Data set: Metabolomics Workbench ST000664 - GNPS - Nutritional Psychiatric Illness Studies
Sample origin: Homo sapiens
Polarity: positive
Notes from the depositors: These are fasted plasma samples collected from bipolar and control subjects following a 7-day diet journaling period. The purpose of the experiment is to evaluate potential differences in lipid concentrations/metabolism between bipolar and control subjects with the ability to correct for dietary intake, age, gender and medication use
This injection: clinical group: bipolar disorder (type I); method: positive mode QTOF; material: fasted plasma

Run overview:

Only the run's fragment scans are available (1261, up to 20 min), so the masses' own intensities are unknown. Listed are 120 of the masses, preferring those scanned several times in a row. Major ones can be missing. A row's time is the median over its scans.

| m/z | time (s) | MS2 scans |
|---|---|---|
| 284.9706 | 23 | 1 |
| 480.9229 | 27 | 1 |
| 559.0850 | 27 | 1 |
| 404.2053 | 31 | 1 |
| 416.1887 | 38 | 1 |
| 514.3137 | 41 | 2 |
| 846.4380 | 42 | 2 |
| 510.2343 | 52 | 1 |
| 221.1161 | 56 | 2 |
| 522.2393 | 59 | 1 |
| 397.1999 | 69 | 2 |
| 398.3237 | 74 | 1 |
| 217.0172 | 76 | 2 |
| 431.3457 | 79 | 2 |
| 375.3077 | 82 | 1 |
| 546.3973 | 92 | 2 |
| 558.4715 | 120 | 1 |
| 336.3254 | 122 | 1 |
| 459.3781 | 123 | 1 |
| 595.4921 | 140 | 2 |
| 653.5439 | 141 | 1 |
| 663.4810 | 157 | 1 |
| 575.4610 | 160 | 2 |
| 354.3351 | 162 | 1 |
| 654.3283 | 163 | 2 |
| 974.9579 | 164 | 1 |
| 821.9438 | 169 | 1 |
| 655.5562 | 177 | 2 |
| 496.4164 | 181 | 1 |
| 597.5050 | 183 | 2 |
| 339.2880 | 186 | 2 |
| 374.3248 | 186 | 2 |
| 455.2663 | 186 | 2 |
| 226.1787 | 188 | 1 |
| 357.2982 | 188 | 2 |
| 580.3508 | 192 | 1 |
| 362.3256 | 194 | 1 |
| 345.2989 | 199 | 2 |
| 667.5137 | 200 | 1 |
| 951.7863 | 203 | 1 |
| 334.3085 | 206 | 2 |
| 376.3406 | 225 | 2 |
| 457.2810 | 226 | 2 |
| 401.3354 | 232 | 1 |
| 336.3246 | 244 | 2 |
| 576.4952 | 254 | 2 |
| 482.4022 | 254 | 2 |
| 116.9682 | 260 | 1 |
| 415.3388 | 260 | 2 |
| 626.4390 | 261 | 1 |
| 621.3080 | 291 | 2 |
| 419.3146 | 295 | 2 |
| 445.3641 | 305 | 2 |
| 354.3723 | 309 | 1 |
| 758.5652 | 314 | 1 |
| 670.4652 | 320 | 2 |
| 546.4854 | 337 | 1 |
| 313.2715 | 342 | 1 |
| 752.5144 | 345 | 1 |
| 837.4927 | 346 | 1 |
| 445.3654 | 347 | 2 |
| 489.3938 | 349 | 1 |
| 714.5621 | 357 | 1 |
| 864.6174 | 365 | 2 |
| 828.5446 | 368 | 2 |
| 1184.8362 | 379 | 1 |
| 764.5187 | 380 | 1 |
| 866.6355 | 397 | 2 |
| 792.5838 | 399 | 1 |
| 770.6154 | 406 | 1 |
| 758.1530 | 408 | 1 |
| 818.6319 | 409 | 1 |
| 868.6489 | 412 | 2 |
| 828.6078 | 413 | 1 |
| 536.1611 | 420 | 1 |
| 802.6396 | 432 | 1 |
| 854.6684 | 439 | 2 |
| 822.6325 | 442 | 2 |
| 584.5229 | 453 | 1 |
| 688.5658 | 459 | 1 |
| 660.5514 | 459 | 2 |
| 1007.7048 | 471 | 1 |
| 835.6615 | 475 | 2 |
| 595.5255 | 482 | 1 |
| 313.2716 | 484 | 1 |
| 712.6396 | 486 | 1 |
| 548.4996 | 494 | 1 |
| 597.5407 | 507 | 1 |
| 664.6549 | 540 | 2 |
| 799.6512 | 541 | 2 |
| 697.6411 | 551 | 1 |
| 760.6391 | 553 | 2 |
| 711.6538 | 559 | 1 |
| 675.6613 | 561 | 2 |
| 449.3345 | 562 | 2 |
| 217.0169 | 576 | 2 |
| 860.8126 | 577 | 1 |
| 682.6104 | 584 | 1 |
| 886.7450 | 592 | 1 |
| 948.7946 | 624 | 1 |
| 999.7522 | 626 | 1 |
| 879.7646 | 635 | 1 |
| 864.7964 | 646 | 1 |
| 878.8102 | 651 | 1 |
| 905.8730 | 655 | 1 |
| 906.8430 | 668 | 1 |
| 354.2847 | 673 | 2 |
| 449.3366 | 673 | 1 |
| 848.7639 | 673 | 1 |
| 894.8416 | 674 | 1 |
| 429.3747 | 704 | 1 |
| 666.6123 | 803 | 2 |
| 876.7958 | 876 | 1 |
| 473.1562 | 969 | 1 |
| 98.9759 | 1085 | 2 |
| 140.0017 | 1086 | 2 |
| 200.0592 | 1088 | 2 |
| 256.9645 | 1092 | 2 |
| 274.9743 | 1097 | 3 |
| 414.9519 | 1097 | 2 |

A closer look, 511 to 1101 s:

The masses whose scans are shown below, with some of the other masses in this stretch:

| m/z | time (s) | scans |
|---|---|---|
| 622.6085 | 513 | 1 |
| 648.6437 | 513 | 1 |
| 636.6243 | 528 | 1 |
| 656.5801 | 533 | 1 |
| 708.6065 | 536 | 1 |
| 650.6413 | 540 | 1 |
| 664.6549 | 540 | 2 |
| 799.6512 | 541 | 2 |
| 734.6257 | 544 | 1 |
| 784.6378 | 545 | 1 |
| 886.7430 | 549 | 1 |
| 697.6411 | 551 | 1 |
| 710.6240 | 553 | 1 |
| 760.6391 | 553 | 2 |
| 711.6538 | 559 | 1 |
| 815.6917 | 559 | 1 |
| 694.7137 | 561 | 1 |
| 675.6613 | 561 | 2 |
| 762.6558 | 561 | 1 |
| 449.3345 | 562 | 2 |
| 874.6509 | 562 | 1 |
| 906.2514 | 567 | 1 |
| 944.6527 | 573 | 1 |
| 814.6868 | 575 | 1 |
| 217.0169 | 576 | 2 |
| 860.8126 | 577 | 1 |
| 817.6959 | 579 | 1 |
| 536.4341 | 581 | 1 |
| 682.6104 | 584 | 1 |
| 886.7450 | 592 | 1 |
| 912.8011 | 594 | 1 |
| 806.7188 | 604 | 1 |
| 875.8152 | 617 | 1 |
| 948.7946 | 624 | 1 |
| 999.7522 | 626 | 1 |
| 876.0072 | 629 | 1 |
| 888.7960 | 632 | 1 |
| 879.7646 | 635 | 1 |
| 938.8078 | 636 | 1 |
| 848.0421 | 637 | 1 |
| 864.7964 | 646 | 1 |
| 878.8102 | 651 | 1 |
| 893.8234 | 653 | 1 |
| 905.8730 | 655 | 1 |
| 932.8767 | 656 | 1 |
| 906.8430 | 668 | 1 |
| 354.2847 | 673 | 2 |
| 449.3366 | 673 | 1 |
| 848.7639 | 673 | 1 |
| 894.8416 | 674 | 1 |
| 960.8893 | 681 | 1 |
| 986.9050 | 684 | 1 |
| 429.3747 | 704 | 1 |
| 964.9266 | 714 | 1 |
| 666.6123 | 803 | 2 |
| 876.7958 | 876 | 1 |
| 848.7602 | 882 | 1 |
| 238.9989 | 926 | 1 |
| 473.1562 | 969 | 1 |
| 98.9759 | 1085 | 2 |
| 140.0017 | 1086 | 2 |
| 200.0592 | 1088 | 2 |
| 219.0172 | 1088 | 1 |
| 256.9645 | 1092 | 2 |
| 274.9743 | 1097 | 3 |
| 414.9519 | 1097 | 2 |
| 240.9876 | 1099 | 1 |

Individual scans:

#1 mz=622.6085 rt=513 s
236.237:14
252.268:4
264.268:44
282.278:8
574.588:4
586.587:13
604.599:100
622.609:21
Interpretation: Lipid: Cer 40:1;O2 (C40H79NO3, [M+H]+).

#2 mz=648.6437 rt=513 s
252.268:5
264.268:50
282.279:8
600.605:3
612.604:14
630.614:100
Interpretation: Formula candidates: C46H82N+, score 0.24. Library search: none.

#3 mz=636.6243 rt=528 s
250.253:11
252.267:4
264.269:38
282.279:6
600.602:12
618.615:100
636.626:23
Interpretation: Level 3: Cer 18:1;O2/23:0 | C41H81NO3 | [M+H]+. Double-bond positions are not determined.

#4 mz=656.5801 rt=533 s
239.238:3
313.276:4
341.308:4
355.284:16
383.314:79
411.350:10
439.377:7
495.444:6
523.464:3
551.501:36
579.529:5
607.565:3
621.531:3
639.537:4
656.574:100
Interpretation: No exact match. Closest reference: TG 40:0 ([M+NH4]+ 712.6450), shifted by -56.0626 (-C4H8). Formula C39H74O6, [M+NH4]+. The formula is firmer than the structure.

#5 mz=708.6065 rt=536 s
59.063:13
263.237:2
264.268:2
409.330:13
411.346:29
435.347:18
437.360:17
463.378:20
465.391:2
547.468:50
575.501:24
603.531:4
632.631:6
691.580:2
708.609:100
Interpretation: [M+NH4]+ of TG 40:2, C43H78O6 (rule-based lipid annotation). Sum composition; the individual chains are not resolved.

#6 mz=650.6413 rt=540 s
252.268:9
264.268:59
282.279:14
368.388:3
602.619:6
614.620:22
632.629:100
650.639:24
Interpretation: Level 3: Cer 18:1;O2/24:0 | C42H83NO3 | [M+H]+.

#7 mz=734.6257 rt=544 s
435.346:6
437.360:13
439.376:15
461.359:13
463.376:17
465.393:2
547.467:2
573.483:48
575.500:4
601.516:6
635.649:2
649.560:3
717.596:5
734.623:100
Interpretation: triacylglycerol; TG 42:3; C45H80O6; [M+NH4]+. Only the total of carbons and double bonds is known.

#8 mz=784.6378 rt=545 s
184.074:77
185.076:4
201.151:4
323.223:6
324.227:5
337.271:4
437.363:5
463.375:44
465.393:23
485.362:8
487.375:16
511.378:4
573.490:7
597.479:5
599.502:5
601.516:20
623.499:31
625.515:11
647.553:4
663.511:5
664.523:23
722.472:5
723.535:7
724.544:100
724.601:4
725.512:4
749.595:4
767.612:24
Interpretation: Precursor ion composition C49H86NO6+; no structure assigned.

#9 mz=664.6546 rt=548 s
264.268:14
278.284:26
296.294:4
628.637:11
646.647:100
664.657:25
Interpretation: C43H86NO3+; most likely C43H85NO3 as [M+H]+. No structure assigned. Confidence 0.99.

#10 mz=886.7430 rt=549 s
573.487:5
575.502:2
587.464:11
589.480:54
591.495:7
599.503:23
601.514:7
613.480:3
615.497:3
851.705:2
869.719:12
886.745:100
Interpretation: Tentative composition C55H100NO7+.

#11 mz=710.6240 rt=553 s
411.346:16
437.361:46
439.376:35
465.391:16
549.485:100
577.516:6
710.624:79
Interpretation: triacylglycerol; TG 40:1; C43H80O6; [M+NH4]+.

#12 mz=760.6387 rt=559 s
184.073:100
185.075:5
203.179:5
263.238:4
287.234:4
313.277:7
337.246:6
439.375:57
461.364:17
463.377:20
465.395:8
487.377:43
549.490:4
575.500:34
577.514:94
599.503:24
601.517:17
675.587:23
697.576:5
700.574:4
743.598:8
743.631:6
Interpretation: Lipid: TG 44:4 (C47H82O6, [M+NH4]+). Sum composition; the individual chains are not resolved.

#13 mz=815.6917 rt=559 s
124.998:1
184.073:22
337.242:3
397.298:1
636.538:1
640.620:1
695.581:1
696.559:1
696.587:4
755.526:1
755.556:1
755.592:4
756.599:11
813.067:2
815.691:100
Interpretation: Fragments are those of a sphingomyelin. Mass fits SM 42:1;O2, C47H95N2O6P, as [M+H]+. Only the total of carbons and double bonds is known.

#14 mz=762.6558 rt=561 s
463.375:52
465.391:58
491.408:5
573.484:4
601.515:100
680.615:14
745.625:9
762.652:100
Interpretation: Level 3: TG 44:3 | C47H84O6 | [M+NH4]+. Sum composition; the individual chains are not resolved.

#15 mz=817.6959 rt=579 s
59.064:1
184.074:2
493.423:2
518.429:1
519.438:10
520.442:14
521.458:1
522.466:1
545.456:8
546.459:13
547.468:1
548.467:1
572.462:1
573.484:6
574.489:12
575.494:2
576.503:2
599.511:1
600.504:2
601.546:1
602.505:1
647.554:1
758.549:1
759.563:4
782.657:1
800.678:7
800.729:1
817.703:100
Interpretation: Mass differences fit NH3 to 800.678. Tentative composition C50H93N2O6+. This ion alone may not settle the call. Confidence 0.50.

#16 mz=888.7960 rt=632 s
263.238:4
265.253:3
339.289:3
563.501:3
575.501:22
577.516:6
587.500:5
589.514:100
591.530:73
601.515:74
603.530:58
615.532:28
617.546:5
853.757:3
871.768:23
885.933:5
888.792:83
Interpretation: The ion is best explained as C56H106NO6+.

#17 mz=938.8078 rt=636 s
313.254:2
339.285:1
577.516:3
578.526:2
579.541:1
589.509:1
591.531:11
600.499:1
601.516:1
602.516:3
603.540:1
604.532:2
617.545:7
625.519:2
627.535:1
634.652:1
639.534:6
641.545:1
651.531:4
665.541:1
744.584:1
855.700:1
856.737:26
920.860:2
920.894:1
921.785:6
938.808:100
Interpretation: Precursor ion composition C60H108NO6+; no structure assigned.

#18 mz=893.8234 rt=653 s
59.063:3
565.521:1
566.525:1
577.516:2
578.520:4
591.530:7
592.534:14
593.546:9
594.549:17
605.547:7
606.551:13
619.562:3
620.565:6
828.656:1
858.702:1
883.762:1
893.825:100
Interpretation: Tentative composition C55H109N2O6+. This ion alone may not settle the call. Confidence 0.89.

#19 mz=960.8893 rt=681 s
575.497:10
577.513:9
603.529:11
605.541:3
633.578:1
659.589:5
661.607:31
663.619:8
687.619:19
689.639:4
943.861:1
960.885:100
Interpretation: Precursor ion composition C61H118NO6+; no structure assigned.

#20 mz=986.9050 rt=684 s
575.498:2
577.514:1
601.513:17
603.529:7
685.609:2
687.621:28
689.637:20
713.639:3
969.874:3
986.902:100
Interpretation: Precursor ion composition C63H120NO6+; no structure assigned.

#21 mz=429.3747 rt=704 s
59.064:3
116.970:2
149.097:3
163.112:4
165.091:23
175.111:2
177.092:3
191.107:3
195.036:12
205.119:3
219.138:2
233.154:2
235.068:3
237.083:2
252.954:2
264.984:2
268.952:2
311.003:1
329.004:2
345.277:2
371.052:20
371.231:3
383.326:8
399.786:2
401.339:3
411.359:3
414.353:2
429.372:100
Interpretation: By mass alone: 149.097 C10H13O+. No formula scored well. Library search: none.

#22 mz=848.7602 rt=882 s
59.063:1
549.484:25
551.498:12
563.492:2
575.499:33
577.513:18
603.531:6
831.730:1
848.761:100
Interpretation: Tentative composition C53H100NO6+. The selected precursor is its M+2 isotope peak.

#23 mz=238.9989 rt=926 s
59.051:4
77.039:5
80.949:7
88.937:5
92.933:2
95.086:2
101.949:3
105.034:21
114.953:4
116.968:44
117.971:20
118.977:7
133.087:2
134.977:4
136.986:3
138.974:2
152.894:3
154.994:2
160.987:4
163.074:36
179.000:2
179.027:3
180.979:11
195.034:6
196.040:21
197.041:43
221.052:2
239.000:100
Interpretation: No formula scored well. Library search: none.

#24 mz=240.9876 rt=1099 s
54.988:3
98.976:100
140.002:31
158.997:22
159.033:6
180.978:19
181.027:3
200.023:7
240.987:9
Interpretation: Likely metal adduct ion. Confidence 0.51.

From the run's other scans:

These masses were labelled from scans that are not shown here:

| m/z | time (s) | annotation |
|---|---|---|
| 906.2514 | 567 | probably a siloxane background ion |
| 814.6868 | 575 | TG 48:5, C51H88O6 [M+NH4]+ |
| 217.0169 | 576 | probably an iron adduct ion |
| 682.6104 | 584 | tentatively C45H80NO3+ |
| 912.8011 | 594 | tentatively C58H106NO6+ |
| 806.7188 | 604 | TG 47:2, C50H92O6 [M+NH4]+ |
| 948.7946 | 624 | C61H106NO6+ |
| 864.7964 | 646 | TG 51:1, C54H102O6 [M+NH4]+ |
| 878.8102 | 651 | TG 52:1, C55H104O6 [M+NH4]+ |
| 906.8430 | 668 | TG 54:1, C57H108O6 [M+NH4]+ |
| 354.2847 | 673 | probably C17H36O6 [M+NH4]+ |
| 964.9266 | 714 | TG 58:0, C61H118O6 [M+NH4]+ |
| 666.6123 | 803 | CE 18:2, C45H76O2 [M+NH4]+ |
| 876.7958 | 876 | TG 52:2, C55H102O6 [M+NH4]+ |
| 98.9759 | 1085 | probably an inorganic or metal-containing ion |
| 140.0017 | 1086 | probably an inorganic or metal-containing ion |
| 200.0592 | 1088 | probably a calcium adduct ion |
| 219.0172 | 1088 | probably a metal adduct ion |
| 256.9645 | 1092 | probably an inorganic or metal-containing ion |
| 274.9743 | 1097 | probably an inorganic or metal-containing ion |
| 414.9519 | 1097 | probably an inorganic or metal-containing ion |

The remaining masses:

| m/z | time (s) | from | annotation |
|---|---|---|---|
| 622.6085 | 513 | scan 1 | Cer 40:1;O2, C40H79NO3 [M+H]+ |
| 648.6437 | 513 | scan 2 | not assigned |
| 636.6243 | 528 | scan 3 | Cer 18:1;O2/23:0, C41H81NO3 [M+H]+ |
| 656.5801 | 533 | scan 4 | probably C39H74O6 [M+NH4]+ |
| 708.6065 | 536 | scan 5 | TG 40:2, C43H78O6 [M+NH4]+ |
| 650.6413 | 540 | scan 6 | Cer 18:1;O2/24:0, C42H83NO3 [M+H]+ |
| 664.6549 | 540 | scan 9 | probably C43H85NO3 [M+H]+ |
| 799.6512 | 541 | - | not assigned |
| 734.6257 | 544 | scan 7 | TG 42:3, C45H80O6 [M+NH4]+ |
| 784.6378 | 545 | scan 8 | C49H86NO6+ |
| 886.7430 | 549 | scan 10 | tentatively C55H100NO7+ |
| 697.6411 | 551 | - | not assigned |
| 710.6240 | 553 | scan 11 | TG 40:1, C43H80O6 [M+NH4]+ |
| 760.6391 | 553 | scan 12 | TG 44:4, C47H82O6 [M+NH4]+ |
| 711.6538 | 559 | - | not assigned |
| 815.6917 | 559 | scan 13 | SM 42:1;O2, C47H95N2O6P [M+H]+ |
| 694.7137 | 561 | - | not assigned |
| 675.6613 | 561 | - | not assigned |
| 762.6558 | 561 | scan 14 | TG 44:3, C47H84O6 [M+NH4]+ |
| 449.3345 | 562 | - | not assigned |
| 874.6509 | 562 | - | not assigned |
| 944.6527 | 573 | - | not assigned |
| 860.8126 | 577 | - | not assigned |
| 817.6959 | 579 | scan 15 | tentatively C50H93N2O6+ |
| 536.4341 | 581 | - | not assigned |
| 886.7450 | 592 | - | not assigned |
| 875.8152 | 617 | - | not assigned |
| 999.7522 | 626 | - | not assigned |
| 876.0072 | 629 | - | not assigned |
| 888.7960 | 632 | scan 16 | C56H106NO6+ |
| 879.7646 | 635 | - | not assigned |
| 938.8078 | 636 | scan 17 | C60H108NO6+ |
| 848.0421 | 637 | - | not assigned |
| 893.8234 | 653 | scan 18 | tentatively C55H109N2O6+ |
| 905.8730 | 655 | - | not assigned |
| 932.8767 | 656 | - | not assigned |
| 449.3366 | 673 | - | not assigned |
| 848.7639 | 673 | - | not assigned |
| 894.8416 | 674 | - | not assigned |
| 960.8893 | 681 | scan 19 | C61H118NO6+ |
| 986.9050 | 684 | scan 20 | C63H120NO6+ |
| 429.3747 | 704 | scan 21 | not assigned |
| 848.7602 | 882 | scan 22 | perhaps an isotope peak of C53H100NO6+ |
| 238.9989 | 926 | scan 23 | not assigned |
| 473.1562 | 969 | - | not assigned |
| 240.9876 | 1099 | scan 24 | probably a metal adduct ion |